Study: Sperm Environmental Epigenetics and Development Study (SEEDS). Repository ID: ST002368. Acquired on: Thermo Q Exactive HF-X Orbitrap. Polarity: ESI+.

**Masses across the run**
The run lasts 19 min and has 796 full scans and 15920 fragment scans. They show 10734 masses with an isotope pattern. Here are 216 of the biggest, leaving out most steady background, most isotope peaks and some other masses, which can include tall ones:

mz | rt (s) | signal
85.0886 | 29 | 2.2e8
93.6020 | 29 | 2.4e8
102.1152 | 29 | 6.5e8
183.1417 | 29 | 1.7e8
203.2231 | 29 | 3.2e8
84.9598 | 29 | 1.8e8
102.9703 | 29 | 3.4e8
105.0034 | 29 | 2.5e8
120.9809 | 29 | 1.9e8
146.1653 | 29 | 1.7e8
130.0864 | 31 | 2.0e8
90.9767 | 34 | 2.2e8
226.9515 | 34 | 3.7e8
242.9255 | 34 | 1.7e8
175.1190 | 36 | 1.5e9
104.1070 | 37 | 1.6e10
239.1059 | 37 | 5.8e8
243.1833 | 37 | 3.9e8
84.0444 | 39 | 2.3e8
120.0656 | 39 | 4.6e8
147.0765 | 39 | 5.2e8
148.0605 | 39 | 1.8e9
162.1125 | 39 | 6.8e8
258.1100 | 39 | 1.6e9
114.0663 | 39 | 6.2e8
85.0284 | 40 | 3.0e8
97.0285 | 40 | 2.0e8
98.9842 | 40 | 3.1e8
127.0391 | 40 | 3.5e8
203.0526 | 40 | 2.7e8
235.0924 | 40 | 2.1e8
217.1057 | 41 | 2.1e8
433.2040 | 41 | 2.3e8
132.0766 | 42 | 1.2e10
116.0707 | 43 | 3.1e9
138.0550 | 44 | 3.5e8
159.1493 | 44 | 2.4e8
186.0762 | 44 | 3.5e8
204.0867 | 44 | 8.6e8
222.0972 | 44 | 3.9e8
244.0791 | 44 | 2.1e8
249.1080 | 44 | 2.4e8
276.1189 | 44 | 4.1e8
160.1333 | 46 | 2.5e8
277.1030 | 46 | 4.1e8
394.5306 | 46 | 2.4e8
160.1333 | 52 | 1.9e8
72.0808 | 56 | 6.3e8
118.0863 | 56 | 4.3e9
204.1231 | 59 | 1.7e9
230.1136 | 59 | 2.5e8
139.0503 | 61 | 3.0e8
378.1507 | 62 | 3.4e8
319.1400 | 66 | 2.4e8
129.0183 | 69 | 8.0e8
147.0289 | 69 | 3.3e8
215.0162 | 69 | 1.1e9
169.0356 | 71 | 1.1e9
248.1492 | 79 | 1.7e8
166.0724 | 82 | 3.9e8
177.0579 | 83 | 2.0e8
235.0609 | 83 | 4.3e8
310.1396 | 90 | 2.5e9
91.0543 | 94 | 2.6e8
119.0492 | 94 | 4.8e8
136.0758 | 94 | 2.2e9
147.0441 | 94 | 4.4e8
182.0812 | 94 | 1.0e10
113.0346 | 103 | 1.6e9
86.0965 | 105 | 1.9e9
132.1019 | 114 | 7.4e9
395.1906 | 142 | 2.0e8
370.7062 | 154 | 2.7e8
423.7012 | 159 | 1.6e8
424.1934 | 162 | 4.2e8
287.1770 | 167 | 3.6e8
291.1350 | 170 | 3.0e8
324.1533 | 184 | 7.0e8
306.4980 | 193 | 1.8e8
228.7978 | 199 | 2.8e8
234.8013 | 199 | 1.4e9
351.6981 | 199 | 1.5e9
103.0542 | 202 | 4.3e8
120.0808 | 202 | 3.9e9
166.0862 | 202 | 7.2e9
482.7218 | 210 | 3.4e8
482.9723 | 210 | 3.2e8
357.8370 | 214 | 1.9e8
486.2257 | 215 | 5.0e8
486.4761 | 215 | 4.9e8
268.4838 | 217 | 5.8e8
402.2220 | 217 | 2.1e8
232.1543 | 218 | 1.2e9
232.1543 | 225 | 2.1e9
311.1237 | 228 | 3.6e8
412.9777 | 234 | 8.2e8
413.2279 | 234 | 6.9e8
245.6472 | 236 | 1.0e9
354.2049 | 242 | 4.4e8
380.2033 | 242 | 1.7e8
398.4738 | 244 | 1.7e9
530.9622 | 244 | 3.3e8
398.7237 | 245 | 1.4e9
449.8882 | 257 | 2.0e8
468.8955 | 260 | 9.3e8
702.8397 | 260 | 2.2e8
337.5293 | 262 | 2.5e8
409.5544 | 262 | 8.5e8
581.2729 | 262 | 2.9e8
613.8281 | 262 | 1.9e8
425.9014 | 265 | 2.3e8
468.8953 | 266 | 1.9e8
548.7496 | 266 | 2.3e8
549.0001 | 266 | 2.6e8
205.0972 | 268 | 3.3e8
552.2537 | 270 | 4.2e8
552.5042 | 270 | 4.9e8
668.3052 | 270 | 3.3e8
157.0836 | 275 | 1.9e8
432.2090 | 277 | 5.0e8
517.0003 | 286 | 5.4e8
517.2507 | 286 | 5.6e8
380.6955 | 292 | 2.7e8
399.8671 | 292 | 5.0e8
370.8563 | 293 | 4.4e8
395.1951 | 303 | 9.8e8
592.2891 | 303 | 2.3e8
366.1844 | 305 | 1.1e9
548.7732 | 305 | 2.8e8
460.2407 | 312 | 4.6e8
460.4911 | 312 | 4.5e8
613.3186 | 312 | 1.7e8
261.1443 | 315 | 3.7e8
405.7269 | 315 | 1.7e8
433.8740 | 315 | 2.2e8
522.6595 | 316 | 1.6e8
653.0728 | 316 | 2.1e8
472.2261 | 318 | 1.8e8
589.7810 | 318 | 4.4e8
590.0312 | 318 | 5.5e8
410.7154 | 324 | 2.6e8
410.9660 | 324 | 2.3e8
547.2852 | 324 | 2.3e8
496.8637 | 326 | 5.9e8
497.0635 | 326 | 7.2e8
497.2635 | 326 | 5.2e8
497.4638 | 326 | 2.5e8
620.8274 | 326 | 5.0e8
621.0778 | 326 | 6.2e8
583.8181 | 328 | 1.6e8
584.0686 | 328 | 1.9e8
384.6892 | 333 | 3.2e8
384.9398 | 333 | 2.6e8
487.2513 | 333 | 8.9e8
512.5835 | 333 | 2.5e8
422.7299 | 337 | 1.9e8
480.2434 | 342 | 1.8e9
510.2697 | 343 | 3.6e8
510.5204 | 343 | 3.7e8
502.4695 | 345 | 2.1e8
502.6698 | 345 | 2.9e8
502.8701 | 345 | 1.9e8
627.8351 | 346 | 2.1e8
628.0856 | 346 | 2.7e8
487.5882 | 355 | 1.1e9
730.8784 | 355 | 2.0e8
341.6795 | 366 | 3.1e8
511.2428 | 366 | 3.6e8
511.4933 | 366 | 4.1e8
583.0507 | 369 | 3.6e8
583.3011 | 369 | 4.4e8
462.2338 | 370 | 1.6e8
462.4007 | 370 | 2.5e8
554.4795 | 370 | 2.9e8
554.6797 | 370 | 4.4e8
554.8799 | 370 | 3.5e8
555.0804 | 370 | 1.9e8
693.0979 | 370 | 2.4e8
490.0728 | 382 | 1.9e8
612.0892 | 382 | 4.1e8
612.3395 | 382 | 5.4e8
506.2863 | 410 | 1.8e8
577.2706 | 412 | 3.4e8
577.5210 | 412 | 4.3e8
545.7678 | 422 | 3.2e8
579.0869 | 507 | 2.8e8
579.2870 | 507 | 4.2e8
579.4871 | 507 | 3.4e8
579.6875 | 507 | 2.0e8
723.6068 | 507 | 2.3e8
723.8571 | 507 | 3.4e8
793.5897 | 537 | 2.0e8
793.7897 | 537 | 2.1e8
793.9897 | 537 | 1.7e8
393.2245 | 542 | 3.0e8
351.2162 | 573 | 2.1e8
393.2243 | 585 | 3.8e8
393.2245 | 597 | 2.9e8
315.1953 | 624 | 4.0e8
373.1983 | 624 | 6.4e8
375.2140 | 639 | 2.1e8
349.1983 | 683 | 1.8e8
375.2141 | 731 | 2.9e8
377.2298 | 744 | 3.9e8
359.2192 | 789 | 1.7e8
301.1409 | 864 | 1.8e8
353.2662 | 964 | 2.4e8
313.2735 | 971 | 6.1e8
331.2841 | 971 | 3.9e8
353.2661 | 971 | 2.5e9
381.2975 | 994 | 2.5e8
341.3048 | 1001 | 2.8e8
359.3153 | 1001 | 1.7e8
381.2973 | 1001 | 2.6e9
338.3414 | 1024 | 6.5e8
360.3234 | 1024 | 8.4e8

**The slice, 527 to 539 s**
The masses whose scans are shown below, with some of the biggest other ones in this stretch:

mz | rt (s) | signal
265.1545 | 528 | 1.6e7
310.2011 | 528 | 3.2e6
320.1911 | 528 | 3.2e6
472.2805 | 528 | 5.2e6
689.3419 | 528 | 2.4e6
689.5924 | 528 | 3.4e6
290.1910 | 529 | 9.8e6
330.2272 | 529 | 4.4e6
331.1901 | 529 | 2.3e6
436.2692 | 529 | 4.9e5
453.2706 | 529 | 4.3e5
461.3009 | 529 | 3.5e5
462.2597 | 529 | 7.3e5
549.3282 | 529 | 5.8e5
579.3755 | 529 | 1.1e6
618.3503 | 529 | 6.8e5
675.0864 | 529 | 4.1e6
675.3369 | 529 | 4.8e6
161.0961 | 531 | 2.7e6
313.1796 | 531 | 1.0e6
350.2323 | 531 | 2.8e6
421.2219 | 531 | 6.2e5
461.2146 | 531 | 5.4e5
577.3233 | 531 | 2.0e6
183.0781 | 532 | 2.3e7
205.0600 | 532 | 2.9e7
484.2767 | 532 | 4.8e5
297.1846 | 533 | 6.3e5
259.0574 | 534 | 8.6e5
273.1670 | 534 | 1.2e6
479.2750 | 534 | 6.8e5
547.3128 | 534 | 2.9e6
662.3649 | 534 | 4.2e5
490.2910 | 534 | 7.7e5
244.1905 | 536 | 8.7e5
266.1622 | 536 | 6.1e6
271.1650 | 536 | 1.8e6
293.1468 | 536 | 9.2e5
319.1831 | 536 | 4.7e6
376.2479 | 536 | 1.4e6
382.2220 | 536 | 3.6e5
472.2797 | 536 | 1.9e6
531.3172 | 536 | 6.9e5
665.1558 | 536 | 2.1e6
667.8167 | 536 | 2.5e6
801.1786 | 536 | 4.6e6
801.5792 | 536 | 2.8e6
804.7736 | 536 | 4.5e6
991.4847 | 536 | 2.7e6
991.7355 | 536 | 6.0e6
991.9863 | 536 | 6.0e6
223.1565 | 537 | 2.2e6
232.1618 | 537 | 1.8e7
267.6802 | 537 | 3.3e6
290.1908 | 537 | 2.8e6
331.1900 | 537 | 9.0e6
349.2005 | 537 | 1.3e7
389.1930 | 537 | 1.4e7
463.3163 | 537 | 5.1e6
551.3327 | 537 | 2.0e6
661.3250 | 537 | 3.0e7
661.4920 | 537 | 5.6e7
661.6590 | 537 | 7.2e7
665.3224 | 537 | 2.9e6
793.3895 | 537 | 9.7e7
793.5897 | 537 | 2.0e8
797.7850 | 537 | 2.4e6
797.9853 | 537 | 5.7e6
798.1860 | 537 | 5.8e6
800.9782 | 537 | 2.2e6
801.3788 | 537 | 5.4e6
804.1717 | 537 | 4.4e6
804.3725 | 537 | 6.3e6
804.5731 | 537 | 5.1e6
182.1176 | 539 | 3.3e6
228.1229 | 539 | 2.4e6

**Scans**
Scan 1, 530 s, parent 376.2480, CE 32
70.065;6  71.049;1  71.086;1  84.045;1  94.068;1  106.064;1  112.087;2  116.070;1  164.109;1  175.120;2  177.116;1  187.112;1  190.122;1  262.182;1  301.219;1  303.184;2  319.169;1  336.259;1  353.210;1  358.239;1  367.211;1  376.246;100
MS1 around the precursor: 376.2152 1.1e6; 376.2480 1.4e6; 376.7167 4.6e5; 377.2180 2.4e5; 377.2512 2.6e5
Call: Candidate ion formulas, none certain: C22H34NO4+, score 0.91. Assuming C22H34NO4+: assigned product ions: 190.122 C12H16NO+, 187.112 C13H15O+, 116.070 C5H10NO2+, 106.064 C7H8N+, 84.045 C4H6NO+, 71.086 C5H11+, 71.049 C4H7O+, 70.065 C4H8N+. The spectrum may be mixed.

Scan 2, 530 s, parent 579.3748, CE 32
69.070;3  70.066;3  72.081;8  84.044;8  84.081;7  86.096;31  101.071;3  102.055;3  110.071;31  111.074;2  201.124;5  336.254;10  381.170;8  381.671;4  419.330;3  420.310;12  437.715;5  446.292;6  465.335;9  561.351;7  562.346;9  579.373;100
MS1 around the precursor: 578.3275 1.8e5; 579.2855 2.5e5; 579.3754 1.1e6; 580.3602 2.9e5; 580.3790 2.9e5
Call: Candidate ion formulas, none certain: C30H51N4O7+, score 0.60. Assuming C30H51N4O7+: fragments: 446.292 C26H40NO5+, 336.254 C20H34NO3+, 201.124 C9H17N2O3+, 110.071 C5H8N3+, 102.055 C4H8NO2+, 101.071 C4H9N2O+, 86.096 C5H12N+, 84.081 C5H10N+, 84.044 C4H6NO+, 72.081 C4H10N+, 70.066 C4H8N+, 69.070 C5H9+.

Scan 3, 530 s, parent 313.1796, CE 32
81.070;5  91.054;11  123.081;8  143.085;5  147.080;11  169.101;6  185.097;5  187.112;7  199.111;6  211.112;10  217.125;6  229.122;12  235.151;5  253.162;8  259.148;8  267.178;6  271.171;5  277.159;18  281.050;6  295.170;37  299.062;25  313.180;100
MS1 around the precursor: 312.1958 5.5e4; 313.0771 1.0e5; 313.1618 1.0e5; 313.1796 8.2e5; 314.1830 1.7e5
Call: Neutral losses: H2O to 295.170, 2 H2O to 277.159, 3 H2O to 259.148. Fragments with one fitting formula: 169.101 C13H13+, 123.081 C8H11O+, 91.054 C7H7+, 81.070 C6H9+.

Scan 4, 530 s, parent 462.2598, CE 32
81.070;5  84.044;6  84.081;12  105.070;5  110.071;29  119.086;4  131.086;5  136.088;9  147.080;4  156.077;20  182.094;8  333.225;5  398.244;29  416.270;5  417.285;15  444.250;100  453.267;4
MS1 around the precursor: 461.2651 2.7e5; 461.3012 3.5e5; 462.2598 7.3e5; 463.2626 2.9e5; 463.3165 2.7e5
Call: Likely formula C24H35N3O6 ([M+H]+, ion C24H36N3O6+).
Chance of each structure for C24H35N3O6 [M+H]+: CCCCCC(O)C=CC1C(O)CC(=O)C1CC=CCC(=O)NC(Cc1cnc[nH]1)C(=O)O (in silico), p=14% | other, p=86%
Peak formulas, by exact mass: 81.070 = C6H9+ | 84.044 = C4H6NO+ | 84.081 = C5H10N+ | 105.070 = C8H9+ | 110.071 = C5H8N3+ | 119.086 = C9H11+ | 131.086 = C10H11+ | 147.080 = C10H11O+ | 156.077 = C6H10N3O2+ | 398.244 = C23H32N3O3+ | 444.250 = C24H34N3O5+

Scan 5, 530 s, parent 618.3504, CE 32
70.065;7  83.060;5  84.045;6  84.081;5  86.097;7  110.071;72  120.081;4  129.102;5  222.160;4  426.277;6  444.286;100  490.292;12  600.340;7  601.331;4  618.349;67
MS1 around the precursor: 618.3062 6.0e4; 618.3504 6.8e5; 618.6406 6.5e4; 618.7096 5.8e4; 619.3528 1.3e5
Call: Tentative composition C31H48N5O8+.
Peak formulas, by exact mass: 70.065 = C4H8N+ | 83.060 = C4H7N2+ | 84.045 = C4H6NO+ | 84.081 = C5H10N+ | 86.097 = C5H12N+ | 110.071 = C5H8N3+ | 120.081 = C8H10N+ | 129.102 = C6H13N2O+ | 222.160 = C12H20N3O+ | 444.286 = C25H38N3O4+ | 490.292 = C26H40N3O6+ | 600.340 = C31H46N5O7+ | 618.349 = C31H48N5O8+ (precursor)

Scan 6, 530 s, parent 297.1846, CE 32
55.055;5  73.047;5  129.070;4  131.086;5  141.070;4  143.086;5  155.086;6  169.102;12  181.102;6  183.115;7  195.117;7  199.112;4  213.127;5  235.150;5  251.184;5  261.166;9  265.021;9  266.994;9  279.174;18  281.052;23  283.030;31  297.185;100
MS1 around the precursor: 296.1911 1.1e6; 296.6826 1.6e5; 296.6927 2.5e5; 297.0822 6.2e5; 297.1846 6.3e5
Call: Neutral losses: H2O to 279.174. Fragments with one fitting formula: 169.102 C13H13+, 143.086 C11H11+, 141.070 C11H9+, 131.086 C10H11+, 129.070 C10H9+, 55.055 C4H7+. The spectrum may be mixed.

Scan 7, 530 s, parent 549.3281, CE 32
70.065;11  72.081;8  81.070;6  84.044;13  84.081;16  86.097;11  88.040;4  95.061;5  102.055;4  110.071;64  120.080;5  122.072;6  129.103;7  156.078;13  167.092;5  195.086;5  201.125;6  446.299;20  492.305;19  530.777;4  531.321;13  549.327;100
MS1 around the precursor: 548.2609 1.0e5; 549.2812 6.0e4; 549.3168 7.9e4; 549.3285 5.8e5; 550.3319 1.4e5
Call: Fragments with one fitting formula: 129.103 C6H13N2O+, 120.080 C8H10N+, 110.071 C5H8N3+, 102.055 C4H8NO2+, 95.061 C5H7N2+, 88.040 C3H6NO2+, 86.097 C5H12N+, 84.081 C5H10N+, 84.044 C4H6NO+, 81.070 C6H9+, 72.081 C4H10N+, 70.065 C4H8N+. Candidate ion formulas, none certain: C28H45N4O7+, score 0.38.

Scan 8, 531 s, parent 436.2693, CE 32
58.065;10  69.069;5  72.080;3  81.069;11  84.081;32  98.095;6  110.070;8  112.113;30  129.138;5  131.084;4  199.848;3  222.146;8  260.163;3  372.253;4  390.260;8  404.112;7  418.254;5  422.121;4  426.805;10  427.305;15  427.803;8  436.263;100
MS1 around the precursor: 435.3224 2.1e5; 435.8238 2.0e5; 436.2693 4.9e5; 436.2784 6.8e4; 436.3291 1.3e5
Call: Fragments with one fitting formula: 129.138 C7H17N2+, 112.113 C7H14N+, 84.081 C5H10N+, 58.065 C3H8N+. The spectrum may be mixed.

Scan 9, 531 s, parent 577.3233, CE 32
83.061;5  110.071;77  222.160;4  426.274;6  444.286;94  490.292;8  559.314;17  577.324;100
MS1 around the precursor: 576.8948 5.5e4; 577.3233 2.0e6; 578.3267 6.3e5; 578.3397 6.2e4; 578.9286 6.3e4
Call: Neutral losses: H2O to 559.314. Candidate ion formulas, none certain: C29H45N4O8+, score 0.84. The first would be C29H44N4O8 as [M+H]+. Assuming C29H45N4O8+: assigned product ions: 559.314 C29H43N4O7+, 490.292 C26H40N3O6+, 444.286 C25H38N3O4+, 426.274 C25H36N3O3+, 222.160 C12H20N3O+, 110.071 C5H8N3+, 83.061 C4H7N2+.

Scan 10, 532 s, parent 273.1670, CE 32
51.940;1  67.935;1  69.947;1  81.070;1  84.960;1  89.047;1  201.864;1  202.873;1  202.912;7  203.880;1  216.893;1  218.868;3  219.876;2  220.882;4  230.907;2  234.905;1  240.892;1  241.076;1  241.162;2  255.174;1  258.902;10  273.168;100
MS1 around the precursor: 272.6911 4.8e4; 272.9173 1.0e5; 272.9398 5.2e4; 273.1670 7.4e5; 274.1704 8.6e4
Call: Reads as inorganic or metal-containing ion.

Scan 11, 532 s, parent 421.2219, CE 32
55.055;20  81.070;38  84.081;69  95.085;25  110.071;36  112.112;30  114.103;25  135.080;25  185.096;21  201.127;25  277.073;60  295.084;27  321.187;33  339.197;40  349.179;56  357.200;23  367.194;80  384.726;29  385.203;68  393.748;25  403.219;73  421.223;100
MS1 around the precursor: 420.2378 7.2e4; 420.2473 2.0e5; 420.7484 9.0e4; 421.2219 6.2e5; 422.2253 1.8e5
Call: Fragments with one fitting formula: 135.080 C9H11O+, 114.103 C5H12N3+, 112.112 C7H14N+, 110.071 C5H8N3+, 84.081 C5H10N+, 81.070 C6H9+, 55.055 C4H7+.

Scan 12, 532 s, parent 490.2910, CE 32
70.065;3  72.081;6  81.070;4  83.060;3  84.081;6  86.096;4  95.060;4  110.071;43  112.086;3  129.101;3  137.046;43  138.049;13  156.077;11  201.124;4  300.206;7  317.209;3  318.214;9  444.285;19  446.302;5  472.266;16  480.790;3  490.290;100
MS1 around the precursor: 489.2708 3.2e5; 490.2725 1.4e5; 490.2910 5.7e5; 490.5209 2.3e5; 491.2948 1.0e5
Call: Ion formula C26H40N3O6+; adduct and structure open. A better scan would help confirm this.
Chance of each structure for C26H39N3O6 [M+H]+: O=C(CCCCCCC1C(=O)C=CC1C=CC(O)CCCCCO)NC(Cc1cnc[nH]1)C(=O)O (in silico), p=12% | CCCCCC(O)C=CC1C(=O)CC(=O)C1CCCCCCC(=O)NC(Cc1cnc[nH]1)C(=O)O (in silico), p=4% | CCCCCC(O)C=CC1C2CC(OO2)C1CC=CCCCC(=O)NC(Cc1cnc[nH]1)C(=O)O (in silico), p=3% | other, p=81%
Peak formulas, by exact mass: 70.065 = C4H8N+ | 72.081 = C4H10N+ | 81.070 = C6H9+ | 83.060 = C4H7N2+ | 84.081 = C5H10N+ | 86.096 = C5H12N+ | 95.060 = C5H7N2+ | 110.071 = C5H8N3+ | 112.086 = C5H10N3+ | 129.101 = C6H13N2O+ | 156.077 = C6H10N3O2+ | 201.124 = C9H17N2O3+ | 300.206 = C18H26N3O+ | 444.285 = C25H38N3O4+ | 446.302 = C25H40N3O4+ | 490.290 = C26H40N3O6+ (precursor)

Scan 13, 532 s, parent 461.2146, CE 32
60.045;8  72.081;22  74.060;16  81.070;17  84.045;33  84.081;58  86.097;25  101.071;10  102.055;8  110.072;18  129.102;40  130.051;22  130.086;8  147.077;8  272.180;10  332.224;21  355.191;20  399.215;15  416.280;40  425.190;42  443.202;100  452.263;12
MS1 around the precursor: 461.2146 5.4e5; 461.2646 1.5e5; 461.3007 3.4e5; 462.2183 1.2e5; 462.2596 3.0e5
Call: Fragments with one fitting formula: 147.077 C5H11N2O3+, 129.102 C6H13N2O+, 110.072 C5H8N3+, 102.055 C4H8NO2+, 101.071 C4H9N2O+, 86.097 C5H12N+, 84.081 C5H10N+, 84.045 C4H6NO+, 81.070 C6H9+, 74.060 C3H8NO+, 72.081 C4H10N+, 60.045 C2H6NO+.

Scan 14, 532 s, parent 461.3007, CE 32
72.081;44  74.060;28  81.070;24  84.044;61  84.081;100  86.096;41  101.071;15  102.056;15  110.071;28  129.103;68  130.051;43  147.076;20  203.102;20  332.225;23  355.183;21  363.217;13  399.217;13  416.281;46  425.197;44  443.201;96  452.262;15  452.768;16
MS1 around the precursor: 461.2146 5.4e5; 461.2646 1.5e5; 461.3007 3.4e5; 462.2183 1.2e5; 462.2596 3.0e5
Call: Fragments with one fitting formula: 129.103 C6H13N2O+, 110.071 C5H8N3+, 102.056 C4H8NO2+, 101.071 C4H9N2O+, 86.096 C5H12N+, 84.081 C5H10N+, 84.044 C4H6NO+, 81.070 C6H9+, 74.060 C3H8NO+, 72.081 C4H10N+. The spectrum may be mixed.

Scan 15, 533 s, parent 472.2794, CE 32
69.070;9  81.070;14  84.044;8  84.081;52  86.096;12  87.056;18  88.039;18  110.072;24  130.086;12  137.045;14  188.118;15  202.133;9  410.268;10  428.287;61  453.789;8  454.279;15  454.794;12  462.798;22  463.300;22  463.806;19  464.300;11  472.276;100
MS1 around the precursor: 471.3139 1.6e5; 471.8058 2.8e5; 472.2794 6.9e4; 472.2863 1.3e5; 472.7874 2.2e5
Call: Fragments with one fitting formula: 130.086 C6H12NO2+, 110.072 C5H8N3+, 88.039 C3H6NO2+, 87.056 C3H7N2O+, 86.096 C5H12N+, 84.081 C5H10N+, 84.044 C4H6NO+, 81.070 C6H9+, 69.070 C5H9+. The spectrum may be mixed.

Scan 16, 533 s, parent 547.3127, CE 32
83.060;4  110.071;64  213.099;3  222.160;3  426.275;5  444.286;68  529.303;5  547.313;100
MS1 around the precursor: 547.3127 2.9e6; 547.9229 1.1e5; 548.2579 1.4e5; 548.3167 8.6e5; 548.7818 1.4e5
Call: Ion formula C28H43N4O7+; adduct and structure open. A better scan would help confirm this.
Peak formulas, by exact mass: 83.060 = C4H7N2+ | 110.071 = C5H8N3+ | 213.099 = C8H13N4O3+ | 222.160 = C12H20N3O+ | 426.275 = C25H36N3O3+ | 444.286 = C25H38N3O4+ | 529.303 = C28H41N4O6+ | 547.313 = C28H43N4O7+ (precursor)

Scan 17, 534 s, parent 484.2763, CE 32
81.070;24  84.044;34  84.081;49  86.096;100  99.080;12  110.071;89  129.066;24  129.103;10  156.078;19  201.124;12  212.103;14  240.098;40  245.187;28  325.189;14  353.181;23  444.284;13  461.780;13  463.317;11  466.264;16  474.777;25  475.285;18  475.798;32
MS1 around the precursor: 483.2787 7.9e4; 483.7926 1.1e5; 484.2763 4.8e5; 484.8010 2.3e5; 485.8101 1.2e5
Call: Tentative composition C22H38N5O7+.
Peak formulas, by exact mass: 81.070 = C6H9+ | 84.044 = C4H6NO+ | 84.081 = C5H10N+ | 86.096 = C5H12N+ | 99.080 = C6H11O+ | 110.071 = C5H8N3+ | 129.066 = C5H9N2O2+ | 129.103 = C6H13N2O+ | 156.078 = C6H10N3O2+ | 201.124 = C9H17N2O3+ | 212.103 = C9H14N3O3+ | 240.098 = C10H14N3O4+ | 245.187 = C12H25N2O3+ | 325.189 = C17H27NO5+• | 353.181 = C16H25N4O5+

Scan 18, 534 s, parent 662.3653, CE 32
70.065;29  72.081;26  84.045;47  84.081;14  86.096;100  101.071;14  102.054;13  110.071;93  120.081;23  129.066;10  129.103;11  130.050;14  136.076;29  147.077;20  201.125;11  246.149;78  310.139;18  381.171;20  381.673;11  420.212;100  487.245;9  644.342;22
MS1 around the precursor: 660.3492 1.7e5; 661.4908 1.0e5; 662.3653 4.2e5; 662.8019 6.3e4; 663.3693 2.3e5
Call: Fragments with one fitting formula: 147.077 C5H11N2O3+, 136.076 C8H10NO+, 130.050 C5H8NO3+, 129.103 C6H13N2O+, 129.066 C5H9N2O2+, 120.081 C8H10N+, 110.071 C5H8N3+, 101.071 C4H9N2O+, 86.096 C5H12N+, 84.081 C5H10N+, 84.045 C4H6NO+, 72.081 C4H10N+, 70.065 C4H8N+. Candidate ion formulas, none certain: C34H52N3O10+, score 0.28.

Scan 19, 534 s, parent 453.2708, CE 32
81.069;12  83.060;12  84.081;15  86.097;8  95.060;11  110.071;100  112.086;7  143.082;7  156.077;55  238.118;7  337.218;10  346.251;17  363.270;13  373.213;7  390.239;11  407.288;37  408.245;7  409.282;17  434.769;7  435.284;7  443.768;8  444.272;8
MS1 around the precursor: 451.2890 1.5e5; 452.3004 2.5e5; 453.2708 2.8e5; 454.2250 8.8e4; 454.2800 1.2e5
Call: Likely formula C22H36N4O6 ([M+H]+, ion C22H37N4O6+).
Peak formulas, by exact mass: 81.069 = C6H9+ | 83.060 = C4H7N2+ | 84.081 = C5H10N+ | 86.097 = C5H12N+ | 95.060 = C5H7N2+ | 110.071 = C5H8N3+ | 112.086 = C5H10N3+ | 143.082 = C6H11N2O2+ | 156.077 = C6H10N3O2+ | 373.213 = C21H29N2O4+ | 390.239 = C21H32N3O4+ | 409.282 = C21H37N4O4+

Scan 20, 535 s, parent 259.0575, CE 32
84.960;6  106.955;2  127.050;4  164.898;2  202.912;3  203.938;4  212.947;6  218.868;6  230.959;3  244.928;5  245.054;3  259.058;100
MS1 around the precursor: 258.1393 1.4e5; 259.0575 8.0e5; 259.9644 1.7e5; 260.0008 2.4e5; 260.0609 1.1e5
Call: Reads as inorganic or metal-containing ion.

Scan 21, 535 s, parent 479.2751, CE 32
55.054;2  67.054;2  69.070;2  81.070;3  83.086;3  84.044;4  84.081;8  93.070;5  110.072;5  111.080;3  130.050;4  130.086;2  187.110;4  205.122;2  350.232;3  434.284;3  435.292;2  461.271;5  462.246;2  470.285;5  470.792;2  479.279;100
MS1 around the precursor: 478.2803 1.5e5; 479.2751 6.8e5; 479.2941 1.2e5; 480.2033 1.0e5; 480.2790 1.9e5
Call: Neutral losses: C5H7NO3 to 350.232. Fragments with one fitting formula: 130.086 C6H12NO2+, 130.050 C5H8NO3+, 93.070 C7H9+, 84.081 C5H10N+, 84.044 C4H6NO+, 83.086 C6H11+, 81.070 C6H9+, 69.070 C5H9+, 67.054 C5H7+, 55.054 C4H7+.

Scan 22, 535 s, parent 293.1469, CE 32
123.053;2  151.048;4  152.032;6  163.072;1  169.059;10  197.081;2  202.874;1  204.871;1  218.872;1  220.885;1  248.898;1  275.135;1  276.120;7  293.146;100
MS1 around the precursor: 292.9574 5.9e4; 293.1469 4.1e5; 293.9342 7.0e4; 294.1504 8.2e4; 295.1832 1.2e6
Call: A weak lead: FA 8:1 amide of glutamine, C13H22N2O4, [M+Na]+.
Peak formulas, by exact mass: 123.053 = C4H8N2NaO+ | 151.048 = C5H8N2NaO2+ | 152.032 = C5H7NNaO3+ | 169.059 = C5H10N2NaO3+ | 197.081 = C10H13O4+ | 276.120 = C13H19NNaO4+ | 293.146 = C13H22N2NaO4+ (precursor)

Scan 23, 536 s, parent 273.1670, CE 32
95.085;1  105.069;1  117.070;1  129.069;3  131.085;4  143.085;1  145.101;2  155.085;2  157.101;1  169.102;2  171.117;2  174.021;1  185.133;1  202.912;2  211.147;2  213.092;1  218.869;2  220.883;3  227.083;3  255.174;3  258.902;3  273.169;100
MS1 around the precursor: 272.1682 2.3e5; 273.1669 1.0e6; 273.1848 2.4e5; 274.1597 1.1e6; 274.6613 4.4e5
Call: Tentative composition C18H23O2+. What was isolated is the M+2 isotope of that ion.

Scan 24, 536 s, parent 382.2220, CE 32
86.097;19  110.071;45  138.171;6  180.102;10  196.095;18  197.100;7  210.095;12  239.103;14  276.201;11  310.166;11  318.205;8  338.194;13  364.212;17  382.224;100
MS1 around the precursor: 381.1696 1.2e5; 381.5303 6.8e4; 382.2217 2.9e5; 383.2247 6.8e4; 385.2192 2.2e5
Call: Ion formula C20H32NO6+; adduct and structure open. A better scan would help confirm this.

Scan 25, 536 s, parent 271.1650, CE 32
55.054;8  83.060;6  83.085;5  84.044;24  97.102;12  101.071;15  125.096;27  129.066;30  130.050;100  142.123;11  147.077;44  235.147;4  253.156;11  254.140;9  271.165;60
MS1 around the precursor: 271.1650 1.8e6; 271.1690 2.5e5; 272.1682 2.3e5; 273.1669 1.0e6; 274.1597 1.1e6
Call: Appears at about the same time as scan 22, and together they fit one molecule, C13H22N2O4, as [M+Na]+ there and [M+H]+ here. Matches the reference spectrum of FA 8:1 amide of glutamine: C13H22N2O4, ion [M+H]+.
Peak formulas, by exact mass: 55.054 = C4H7+ | 83.060 = C4H7N2+ | 83.085 = C6H11+ | 84.044 = C4H6NO+ | 97.102 = C7H13+ | 101.071 = C4H9N2O+ | 125.096 = C8H13O+ | 129.066 = C5H9N2O2+ | 130.050 = C5H8NO3+ | 142.123 = C8H16NO+ | 147.077 = C5H11N2O3+ | 254.140 = C13H20NO4+ | 271.165 = C13H23N2O4+ (precursor)

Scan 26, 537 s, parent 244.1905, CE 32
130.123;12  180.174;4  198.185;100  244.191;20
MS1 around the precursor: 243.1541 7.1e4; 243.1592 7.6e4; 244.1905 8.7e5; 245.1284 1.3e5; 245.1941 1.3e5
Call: Likely formula C13H25NO3 ([M+H]+, ion C13H26NO3+).
Peak formulas, by exact mass: 130.123 = C7H16NO+ | 180.174 = C12H22N+ | 198.185 = C12H24NO+ | 244.191 = C13H26NO3+ (precursor)

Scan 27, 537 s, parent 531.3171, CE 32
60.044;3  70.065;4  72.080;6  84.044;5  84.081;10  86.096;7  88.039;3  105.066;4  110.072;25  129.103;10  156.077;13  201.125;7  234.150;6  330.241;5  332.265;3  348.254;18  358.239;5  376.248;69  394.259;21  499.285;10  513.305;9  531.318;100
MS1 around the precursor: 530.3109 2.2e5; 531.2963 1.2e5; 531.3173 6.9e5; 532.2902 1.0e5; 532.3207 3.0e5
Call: Fragments with one fitting formula: 156.077 C6H10N3O2+, 129.103 C6H13N2O+, 110.072 C5H8N3+, 105.066 C3H9N2O2+, 86.096 C5H12N+, 84.081 C5H10N+, 84.044 C4H6NO+, 72.080 C4H10N+, 70.065 C4H8N+. Candidate ion formulas, none certain: C28H43N4O6+, score 0.20.

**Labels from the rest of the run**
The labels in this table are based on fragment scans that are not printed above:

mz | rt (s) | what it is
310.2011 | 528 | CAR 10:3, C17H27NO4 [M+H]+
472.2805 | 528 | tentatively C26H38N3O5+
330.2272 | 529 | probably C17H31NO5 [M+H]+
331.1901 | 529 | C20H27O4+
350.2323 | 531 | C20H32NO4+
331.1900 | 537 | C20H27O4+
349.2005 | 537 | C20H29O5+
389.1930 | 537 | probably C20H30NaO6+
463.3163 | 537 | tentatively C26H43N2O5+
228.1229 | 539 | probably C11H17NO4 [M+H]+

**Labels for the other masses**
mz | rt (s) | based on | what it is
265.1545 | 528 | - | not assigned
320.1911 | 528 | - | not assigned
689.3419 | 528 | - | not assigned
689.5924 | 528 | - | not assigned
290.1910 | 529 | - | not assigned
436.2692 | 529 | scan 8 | not assigned
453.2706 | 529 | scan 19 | probably C22H36N4O6 [M+H]+
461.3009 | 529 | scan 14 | not assigned
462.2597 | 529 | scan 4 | probably C24H35N3O6 [M+H]+
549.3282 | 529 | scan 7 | not assigned
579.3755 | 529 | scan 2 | not assigned
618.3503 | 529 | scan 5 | tentatively C31H48N5O8+
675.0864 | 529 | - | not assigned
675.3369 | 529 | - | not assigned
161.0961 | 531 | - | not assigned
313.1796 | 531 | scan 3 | not assigned
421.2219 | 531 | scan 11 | not assigned
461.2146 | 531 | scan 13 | not assigned
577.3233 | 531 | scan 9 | not assigned
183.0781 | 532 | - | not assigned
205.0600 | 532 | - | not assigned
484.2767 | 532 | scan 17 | tentatively C22H38N5O7+
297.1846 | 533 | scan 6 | not assigned
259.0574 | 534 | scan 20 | probably an inorganic or metal-containing ion
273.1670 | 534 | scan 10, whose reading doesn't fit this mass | not assigned
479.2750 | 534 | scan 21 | not assigned
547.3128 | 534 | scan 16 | probably C28H43N4O7+
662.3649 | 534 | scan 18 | not assigned
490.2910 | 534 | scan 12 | probably C26H40N3O6+
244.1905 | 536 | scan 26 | probably C13H25NO3 [M+H]+
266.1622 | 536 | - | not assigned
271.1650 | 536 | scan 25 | putatively FA 8:1 amide of glutamine, C13H22N2O4 [M+H]+
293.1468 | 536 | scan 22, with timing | probably [M+Na]+ of the molecule that gives 271.1650 (putatively FA 8:1 amide of glutamine)
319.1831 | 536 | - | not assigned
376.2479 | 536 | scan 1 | not assigned
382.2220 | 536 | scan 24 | probably C20H32NO6+
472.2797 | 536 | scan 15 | not assigned
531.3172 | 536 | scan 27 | not assigned
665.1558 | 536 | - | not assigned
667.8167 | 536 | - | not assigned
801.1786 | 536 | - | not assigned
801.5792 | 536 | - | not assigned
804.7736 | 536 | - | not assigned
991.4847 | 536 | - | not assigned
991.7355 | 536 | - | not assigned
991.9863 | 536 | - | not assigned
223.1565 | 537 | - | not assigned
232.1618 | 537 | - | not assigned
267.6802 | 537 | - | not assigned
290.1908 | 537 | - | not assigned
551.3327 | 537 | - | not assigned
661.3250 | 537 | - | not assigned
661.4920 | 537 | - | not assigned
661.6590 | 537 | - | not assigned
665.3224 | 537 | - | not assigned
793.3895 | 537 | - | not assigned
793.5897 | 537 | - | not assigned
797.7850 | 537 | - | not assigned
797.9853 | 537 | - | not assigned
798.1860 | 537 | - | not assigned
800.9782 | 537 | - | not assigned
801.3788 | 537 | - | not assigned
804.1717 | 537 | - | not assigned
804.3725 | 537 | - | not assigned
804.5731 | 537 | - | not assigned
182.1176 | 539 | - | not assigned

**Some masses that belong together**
- At 536 s, 2 masses probably come from one molecule, putatively FA 8:1 amide of glutamine (C13H22N2O4): 271.1650 [M+H]+ and 293.1468 [M+Na]+.